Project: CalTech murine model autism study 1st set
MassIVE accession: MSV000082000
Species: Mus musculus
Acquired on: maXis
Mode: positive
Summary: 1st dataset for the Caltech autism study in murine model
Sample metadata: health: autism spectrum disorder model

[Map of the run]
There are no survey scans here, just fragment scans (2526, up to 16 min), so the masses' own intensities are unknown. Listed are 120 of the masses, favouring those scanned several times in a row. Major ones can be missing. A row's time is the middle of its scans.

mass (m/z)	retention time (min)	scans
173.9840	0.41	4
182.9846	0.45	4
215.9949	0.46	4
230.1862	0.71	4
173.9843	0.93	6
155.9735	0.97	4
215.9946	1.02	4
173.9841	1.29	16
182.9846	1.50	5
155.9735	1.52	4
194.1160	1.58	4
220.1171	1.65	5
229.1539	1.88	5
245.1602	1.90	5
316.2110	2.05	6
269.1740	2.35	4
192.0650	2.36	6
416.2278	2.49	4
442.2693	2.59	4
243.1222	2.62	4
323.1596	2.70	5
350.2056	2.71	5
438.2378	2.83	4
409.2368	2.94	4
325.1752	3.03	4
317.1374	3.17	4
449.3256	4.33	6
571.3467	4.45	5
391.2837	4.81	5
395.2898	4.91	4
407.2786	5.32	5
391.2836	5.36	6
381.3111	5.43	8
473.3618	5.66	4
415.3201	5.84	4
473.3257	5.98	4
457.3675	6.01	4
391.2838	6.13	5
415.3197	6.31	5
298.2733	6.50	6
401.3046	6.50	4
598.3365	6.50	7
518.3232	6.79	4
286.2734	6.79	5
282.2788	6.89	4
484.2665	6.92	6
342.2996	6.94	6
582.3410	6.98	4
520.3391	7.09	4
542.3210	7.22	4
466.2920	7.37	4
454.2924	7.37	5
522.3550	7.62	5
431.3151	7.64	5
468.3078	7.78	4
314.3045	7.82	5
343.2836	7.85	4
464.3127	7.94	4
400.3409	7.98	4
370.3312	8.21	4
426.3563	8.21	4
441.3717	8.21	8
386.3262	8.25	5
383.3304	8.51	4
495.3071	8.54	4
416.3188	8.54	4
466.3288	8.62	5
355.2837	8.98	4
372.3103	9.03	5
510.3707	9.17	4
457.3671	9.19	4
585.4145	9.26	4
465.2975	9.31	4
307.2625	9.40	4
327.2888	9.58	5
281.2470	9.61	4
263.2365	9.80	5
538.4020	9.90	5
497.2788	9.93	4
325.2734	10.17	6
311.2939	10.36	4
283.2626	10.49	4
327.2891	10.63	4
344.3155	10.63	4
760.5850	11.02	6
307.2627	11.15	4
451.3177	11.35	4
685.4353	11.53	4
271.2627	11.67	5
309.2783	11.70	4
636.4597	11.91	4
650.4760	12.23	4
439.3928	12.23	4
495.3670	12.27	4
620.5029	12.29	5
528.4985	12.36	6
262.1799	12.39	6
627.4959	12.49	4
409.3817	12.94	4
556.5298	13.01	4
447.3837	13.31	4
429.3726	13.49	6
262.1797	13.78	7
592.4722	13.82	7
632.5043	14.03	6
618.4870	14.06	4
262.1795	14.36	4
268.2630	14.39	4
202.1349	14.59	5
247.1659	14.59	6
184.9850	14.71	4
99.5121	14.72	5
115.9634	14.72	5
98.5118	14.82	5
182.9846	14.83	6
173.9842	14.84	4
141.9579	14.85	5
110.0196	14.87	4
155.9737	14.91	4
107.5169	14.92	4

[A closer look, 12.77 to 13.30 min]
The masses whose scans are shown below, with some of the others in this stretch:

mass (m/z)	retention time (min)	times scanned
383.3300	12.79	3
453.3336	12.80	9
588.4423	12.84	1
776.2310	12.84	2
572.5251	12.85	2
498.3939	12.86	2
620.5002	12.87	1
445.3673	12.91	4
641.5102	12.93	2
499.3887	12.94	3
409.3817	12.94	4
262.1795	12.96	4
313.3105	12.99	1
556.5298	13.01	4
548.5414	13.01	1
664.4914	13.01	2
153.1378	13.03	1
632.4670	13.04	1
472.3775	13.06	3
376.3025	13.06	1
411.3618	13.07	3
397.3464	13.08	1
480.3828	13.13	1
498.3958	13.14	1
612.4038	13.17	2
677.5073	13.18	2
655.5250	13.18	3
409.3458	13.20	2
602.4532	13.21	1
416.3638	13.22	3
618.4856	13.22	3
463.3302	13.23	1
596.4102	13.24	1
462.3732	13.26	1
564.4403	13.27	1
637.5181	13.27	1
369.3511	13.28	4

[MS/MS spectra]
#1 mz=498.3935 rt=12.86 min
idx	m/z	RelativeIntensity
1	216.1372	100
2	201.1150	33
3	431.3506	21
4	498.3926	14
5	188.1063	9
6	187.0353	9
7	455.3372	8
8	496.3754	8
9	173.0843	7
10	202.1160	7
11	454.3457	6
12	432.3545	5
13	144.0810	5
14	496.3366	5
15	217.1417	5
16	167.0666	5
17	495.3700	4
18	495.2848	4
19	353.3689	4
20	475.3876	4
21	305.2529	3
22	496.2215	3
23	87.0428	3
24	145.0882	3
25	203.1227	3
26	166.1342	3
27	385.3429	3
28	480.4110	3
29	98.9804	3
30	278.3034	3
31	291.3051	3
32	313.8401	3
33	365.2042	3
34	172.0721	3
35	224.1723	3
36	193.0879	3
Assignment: Best ion formula, uncertain: C32H52NO3+. (p = 0.57).
Peaks: m/z 498.3926 precursor | m/z 431.3506 C28H47O3+ (C4H5N lost) | m/z 216.1372 C14H18NO+ | m/z 201.1150 C13H15NO+• | m/z 188.1063 C12H14NO+ | m/z 144.0810 C10H10N+

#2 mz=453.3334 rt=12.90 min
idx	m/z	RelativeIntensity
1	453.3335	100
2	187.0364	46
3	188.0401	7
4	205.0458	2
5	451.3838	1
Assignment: Best ion formula, uncertain: C28H46NaO3+. (p = 0.58).
Peaks: m/z 453.3335 precursor | m/z 187.0364 C9H8NaO3+
Candidates for C28H46O3 [M+Na]+, with the chance of each: Cc1c(O)cc2c(c1C=O)OC(C)(CCCC(C)CCCC(C)CCCC(C)C)CC2: 11% | Cc1cc(O)c(C=O)c2c1OC(C)(CCCC(C)CCCC(C)CCCC(C)C)CC2: 10% | CC(=O)c1c(O)ccc2c1OC(C)(CCCC(C)CCCC(C)CCCC(C)C)CC2: 6% | CC(=O)c1cc2c(cc1O)OC(C)(CCCC(C)CCCC(C)CCCC(C)C)CC2: 4% | none of these: 69%

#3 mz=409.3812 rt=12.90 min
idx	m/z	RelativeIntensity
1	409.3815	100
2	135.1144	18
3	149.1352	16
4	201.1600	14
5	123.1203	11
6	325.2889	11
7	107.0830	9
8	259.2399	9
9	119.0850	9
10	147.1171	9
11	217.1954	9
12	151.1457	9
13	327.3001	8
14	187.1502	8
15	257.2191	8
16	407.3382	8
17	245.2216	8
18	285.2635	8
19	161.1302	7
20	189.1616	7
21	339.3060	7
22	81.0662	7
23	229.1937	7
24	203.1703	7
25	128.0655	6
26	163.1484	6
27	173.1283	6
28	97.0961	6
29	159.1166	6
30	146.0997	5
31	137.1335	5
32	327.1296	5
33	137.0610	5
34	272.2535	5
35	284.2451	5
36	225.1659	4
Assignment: The ion is C30H49+. This scan alone may not settle the call.

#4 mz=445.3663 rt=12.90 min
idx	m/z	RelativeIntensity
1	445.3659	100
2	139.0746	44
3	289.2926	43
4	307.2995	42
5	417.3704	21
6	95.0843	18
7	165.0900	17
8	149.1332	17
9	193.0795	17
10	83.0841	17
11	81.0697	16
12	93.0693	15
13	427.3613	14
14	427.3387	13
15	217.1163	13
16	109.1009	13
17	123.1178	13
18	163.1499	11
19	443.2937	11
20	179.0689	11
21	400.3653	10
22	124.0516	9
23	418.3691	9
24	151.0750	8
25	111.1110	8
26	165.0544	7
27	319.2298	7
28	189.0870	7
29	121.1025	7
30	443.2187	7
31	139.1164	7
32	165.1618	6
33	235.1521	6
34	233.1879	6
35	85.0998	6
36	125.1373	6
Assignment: Best ion formula, uncertain: C29H49O3+.

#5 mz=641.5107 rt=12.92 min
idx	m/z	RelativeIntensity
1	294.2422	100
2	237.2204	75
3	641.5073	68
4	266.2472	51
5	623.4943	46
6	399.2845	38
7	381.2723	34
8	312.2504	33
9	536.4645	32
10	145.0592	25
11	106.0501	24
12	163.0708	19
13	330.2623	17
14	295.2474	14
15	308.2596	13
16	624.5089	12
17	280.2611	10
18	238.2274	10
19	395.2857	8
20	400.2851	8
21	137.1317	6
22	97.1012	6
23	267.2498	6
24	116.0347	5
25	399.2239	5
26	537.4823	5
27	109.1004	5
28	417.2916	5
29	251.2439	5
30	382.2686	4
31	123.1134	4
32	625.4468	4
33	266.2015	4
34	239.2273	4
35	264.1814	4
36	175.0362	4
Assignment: The ion is C36H69N2O7+. (p = 1.00). Class: Carboxylic acids and derivatives.
Peaks: m/z 641.5073 precursor | m/z 624.5089 C36H68N2O6+• | m/z 536.4645 C33H62NO4+ | m/z 399.2845 C21H39N2O5+ | m/z 381.2723 C21H37N2O4+ | m/z 330.2623 C18H36NO4+ | m/z 294.2422 C18H32NO2+ | m/z 266.2472 C17H32NO+ | m/z 237.2204 C16H29O+ | m/z 163.0708 C5H11N2O4+ | m/z 137.1317 C10H17+ | m/z 116.0347 C4H6NO3+ | m/z 109.1004 C8H13+ | m/z 106.0501 C3H8NO3+ | m/z 97.1012 C7H13+

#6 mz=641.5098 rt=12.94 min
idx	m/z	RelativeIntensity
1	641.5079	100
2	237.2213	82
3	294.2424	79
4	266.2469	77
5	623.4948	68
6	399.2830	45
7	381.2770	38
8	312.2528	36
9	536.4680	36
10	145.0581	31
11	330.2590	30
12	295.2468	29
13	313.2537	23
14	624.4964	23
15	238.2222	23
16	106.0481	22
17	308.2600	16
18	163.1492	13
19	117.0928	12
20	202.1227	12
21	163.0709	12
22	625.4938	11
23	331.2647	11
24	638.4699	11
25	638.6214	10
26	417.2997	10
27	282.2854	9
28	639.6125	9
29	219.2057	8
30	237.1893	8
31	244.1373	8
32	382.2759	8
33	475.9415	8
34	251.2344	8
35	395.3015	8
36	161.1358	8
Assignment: Ion C36H69N2O7+, likely [M+H]+ of C36H68N2O7; structure open. (p = 0.97).
Peaks: m/z 641.5079 precursor | m/z 623.4948 C36H67N2O6+ (H2O lost) | m/z 536.4680 C33H62NO4+ | m/z 399.2830 C21H39N2O5+ | m/z 312.2528 C18H34NO3+ | m/z 294.2424 C18H32NO2+ | m/z 266.2469 C17H32NO+ | m/z 237.2213 C16H29O+ | m/z 219.2057 C11H27N2O2+ | m/z 202.1227 C13H16NO+ | m/z 163.0709 C5H11N2O4+
Candidates for C36H68N2O7 [M+H]+, with the chance of each: Topostin D (D640), CCCCCCCCCCCCCC(CC(=O)NCC(=O)NC(CO)C(=O)O)OC(=O)CCCCCCCCCCCC(C)C: 14% | CC(C)CCCCCCCCCCCC(=O)OC(CCCCCCCCCCC(C)C)CC(=O)NCC(=O)NC(CO)C(=O)O: 14% | NAGlySer 15:0/16:0, CCCCCCCCCCCCCCC(=O)OC(CCCCCCCC)CCCCCCC(=O)NCC(=O)NC(CO)C(=O)O: 4% | none of these: 68%

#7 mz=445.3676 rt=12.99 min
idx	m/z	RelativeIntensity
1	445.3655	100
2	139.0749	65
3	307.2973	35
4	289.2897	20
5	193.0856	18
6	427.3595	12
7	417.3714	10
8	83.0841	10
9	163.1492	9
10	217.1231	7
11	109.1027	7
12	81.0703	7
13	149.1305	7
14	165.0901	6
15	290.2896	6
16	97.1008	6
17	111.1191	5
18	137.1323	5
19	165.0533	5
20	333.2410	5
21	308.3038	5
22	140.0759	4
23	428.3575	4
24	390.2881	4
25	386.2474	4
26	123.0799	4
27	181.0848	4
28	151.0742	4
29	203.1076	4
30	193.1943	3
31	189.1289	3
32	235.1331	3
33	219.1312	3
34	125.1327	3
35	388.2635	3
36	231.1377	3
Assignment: The ion is C29H49O3+. (p = 0.94).
Peaks: m/z 445.3655 precursor | m/z 417.3714 C28H49O2+ (CO lost) | m/z 333.2410 C21H33O3+ | m/z 307.2973 C21H39O+ | m/z 289.2897 C21H37+ | m/z 235.1331 C14H19O3+ | m/z 231.1377 C15H19O2+ | m/z 193.1943 C14H25+ | m/z 193.0856 C11H13O3+ | m/z 181.0848 C10H13O3+ | m/z 165.0901 C10H13O2+ | m/z 165.0533 C9H9O3+ | m/z 151.0742 C9H11O2+ | m/z 139.0749 C8H11O2+ | m/z 137.1323 C10H17+ | m/z 125.1327 C9H17+ | m/z 123.0799 C8H11O+ | m/z 97.1008 C7H13+ | m/z 81.0703 C6H9+

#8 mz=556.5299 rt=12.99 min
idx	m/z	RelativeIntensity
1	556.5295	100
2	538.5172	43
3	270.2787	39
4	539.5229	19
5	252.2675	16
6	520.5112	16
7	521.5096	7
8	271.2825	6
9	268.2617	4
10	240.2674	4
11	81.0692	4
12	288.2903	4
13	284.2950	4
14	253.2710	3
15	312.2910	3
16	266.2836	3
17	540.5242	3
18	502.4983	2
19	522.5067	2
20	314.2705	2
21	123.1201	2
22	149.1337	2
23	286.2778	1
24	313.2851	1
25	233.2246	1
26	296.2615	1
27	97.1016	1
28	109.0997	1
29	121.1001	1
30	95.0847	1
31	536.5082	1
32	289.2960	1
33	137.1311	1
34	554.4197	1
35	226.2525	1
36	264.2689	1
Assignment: Ion C34H70NO4+, likely [M+H]+ of C34H69NO4; structure open. (p = 0.99).
Peaks: m/z 556.5295 precursor | m/z 538.5172 C34H68NO3+ (H2O lost) | m/z 502.4983 C34H64NO+ (3 H2O lost) | m/z 288.2903 C17H38NO2+ | m/z 284.2950 C18H38NO+ | m/z 270.2787 C17H36NO+ | m/z 268.2617 C17H34NO+ | m/z 266.2836 C18H36N+ | m/z 252.2675 C17H34N+ | m/z 240.2674 C16H34N+ | m/z 81.0692 C6H9+

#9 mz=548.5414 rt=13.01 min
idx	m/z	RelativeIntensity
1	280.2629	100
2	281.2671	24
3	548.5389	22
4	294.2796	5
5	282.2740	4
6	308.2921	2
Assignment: Ranked ion formulas (unconfirmed): C36H70NO2+ 0.54. Under C36H70NO2+: peaks explained: 294.2796 C19H36NO+, 280.2629 C18H34NO+. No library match.

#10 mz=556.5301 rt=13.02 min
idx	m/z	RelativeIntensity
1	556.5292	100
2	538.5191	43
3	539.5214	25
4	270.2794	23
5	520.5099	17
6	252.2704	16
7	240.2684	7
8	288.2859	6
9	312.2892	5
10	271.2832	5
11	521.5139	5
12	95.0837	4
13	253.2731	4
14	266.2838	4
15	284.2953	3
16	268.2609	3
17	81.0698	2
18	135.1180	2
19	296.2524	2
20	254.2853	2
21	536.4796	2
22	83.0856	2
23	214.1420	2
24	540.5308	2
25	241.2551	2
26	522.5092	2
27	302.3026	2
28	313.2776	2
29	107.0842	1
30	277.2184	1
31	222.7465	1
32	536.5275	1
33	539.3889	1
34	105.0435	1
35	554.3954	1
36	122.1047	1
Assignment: Ion C34H70NO4+, likely [M+H]+ of C34H69NO4; structure open. (p = 0.98).
Peaks: m/z 556.5292 precursor | m/z 538.5191 C34H68NO3+ (H2O lost) | m/z 520.5099 C34H66NO2+ (2 H2O lost) | m/z 312.2892 C19H38NO2+ | m/z 284.2953 C18H38NO+ | m/z 270.2794 C17H36NO+ | m/z 266.2838 C18H36N+ | m/z 240.2684 C16H34N+ | m/z 81.0698 C6H9+

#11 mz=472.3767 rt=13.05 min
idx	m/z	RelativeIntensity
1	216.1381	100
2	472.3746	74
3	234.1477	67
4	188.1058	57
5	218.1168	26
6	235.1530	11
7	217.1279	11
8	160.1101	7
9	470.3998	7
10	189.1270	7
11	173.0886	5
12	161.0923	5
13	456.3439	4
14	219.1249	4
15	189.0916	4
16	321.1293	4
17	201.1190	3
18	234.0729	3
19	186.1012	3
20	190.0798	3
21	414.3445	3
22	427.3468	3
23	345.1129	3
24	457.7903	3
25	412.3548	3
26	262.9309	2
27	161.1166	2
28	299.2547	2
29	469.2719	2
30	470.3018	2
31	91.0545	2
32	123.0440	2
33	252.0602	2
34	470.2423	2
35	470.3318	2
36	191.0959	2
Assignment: Best ion formula, uncertain: C30H50NO3+. (p = 0.70).
Peaks: m/z 472.3746 precursor | m/z 456.3439 C29H46NO3+ (CH4 lost) | m/z 234.1477 C14H20NO2+ | m/z 218.1168 C13H16NO2+ | m/z 216.1381 C14H18NO+ | m/z 189.1270 C13H17O+ | m/z 188.1058 C12H14NO+

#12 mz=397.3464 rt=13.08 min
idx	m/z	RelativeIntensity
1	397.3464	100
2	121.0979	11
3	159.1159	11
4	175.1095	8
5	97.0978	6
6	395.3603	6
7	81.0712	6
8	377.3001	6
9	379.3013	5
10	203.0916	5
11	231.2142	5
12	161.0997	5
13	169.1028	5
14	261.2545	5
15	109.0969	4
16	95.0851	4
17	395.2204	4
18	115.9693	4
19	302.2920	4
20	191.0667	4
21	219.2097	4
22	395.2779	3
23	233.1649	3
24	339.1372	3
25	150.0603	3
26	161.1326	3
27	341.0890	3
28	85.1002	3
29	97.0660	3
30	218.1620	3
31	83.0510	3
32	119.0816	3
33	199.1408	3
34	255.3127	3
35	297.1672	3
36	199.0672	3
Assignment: Best ion formula, uncertain: C28H45O+.

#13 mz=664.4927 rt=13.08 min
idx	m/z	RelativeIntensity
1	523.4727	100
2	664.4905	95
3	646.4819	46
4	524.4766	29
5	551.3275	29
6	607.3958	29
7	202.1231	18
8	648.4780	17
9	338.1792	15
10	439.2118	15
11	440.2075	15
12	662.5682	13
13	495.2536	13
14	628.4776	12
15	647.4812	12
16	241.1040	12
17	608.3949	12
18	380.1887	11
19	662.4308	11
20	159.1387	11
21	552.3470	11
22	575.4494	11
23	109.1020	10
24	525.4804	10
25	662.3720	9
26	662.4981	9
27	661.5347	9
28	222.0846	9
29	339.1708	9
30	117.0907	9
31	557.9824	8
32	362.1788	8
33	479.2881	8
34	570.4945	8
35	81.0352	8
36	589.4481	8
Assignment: Lipid: PE 30:0 (C35H70NO8P, [M+H]+).
Peaks: m/z 664.4905 precursor | m/z 646.4819 C35H69NO7P+ (H2O lost) | m/z 523.4727 C33H63O4+ | m/z 339.1708 C18H28O4P+ | m/z 202.1231 C13H16NO+ | m/z 117.0907 C6H13O2+

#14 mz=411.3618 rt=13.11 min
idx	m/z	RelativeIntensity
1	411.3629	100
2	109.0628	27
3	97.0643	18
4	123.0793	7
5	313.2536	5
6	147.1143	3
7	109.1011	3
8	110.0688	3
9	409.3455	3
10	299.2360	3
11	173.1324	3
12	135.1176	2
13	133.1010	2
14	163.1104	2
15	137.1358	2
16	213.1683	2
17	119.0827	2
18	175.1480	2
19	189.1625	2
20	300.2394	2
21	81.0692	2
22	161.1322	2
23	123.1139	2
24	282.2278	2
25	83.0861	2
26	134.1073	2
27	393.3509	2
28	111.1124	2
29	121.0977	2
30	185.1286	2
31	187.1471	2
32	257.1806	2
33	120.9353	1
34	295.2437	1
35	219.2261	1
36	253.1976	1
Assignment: Ion C29H47O+, likely [M+H]+ of C29H46O; structure open.

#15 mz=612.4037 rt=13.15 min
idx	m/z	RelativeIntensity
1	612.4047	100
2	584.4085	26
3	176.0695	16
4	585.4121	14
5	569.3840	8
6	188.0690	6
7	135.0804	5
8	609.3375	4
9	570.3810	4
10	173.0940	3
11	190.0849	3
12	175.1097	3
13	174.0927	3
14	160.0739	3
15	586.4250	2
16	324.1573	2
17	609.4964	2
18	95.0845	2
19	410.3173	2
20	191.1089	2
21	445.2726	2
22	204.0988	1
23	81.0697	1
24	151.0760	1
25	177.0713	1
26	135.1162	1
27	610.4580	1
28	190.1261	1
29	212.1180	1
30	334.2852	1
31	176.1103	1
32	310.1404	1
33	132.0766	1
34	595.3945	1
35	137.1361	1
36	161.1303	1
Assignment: Precursor loses CO to 584.4085. By mass alone: 135.0804 C9H11O+, 95.0845 C7H11+, 81.0697 C6H9+. No formula scored well. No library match.

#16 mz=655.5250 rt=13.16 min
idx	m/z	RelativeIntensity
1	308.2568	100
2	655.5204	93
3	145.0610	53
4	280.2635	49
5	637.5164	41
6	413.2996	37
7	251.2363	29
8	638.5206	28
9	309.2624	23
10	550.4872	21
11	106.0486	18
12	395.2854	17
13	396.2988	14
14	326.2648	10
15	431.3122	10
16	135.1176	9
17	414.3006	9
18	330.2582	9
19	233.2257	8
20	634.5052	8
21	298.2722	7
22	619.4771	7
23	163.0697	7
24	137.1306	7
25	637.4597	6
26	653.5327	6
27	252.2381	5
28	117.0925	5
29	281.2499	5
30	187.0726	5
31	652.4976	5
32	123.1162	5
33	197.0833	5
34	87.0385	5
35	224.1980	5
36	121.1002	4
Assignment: Ion C37H71N2O7+, likely [M+H]+ of C37H70N2O7; structure open. (p = 0.96).
Peaks: m/z 655.5204 precursor | m/z 638.5206 C37H70N2O6+• | m/z 637.5164 C37H69N2O6+ (H2O lost) | m/z 431.3122 C22H43N2O6+ | m/z 413.2996 C22H41N2O5+ | m/z 396.2988 C22H40N2O4+• | m/z 308.2568 C19H34NO2+ | m/z 298.2722 C18H36NO2+ | m/z 280.2635 C18H34NO+ | m/z 251.2363 C17H31O+ | m/z 233.2257 C17H29+ | m/z 145.0610 C5H9N2O3+ | m/z 123.1162 C9H15+ | m/z 121.1002 C9H13+
Candidates for C37H70N2O7 [M+H]+, with the chance of each: CC(C)CCCCCCCCCCCC(=O)OC(CCCCCCCCCCCC(C)C)CC(=O)NCC(=O)NC(CO)C(=O)O: 49% | NAGlySer 15:0/17:0, CCCCCCCCCCCCCCC(=O)OC(CCCCCCCC)CCCCCCCC(=O)NCC(=O)NC(CO)C(=O)O: 5% | none of these: 46%

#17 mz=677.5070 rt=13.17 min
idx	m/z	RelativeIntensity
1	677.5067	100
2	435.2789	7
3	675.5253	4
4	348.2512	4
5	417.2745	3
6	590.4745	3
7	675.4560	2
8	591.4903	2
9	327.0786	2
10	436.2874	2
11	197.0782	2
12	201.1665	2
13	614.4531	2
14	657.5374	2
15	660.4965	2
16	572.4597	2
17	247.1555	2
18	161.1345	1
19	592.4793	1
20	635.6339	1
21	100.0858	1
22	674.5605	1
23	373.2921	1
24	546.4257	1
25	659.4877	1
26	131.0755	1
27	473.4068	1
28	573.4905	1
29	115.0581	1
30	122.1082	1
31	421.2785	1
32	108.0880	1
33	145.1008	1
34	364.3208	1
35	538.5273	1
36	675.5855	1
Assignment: Elutes with scan 16, and the two masses fit one molecule, C37H70N2O7, as [M+H]+ there and [M+Na]+ here. So this ion is probably C37H70N2NaO7+.

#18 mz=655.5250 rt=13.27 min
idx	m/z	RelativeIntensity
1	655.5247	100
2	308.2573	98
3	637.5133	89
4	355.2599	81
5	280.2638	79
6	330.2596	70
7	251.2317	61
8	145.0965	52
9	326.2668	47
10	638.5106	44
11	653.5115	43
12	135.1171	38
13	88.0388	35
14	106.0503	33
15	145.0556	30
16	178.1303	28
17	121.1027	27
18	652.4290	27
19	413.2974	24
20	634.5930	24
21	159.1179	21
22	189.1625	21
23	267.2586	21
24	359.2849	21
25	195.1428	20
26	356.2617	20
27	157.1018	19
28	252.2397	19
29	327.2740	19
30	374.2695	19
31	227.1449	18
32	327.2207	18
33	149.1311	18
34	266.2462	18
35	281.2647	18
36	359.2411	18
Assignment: Best ion formula, uncertain: C37H71N2O7+.

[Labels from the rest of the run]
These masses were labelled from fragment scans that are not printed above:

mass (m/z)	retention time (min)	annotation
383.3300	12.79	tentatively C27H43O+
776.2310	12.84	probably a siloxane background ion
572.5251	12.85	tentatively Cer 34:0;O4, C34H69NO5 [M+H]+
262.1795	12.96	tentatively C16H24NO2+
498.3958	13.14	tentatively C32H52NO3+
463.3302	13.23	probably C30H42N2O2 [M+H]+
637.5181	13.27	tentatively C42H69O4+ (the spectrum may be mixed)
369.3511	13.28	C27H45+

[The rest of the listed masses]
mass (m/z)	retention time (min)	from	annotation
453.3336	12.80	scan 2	tentatively C28H46NaO3+
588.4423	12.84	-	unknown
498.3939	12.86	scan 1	tentatively C32H52NO3+
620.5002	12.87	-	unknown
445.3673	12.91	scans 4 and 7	tentatively C29H49O3+
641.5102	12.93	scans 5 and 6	probably C36H68N2O7 [M+H]+
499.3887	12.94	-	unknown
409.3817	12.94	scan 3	probably C30H49+
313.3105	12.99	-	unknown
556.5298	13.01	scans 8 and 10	probably C34H69NO4 [M+H]+
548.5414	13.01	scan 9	unknown
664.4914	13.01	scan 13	PE 30:0, C35H70NO8P [M+H]+
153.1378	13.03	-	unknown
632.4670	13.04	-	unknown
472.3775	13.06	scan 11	tentatively C30H50NO3+
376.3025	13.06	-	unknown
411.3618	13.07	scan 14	probably C29H46O [M+H]+
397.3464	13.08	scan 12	tentatively C28H45O+
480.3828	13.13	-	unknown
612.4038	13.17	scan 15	unknown
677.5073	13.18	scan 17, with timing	probably [M+Na]+ of the molecule that gives 655.5250 (C37H70N2O7)
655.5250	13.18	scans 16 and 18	probably C37H70N2O7 [M+H]+
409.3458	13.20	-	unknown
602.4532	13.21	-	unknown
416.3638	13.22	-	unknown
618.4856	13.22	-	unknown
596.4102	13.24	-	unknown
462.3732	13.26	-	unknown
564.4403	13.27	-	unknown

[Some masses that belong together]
- At 13.18 min, 2 masses probably come from one molecule, C37H70N2O7: 655.5250 [M+H]+ and 677.5073 [M+Na]+.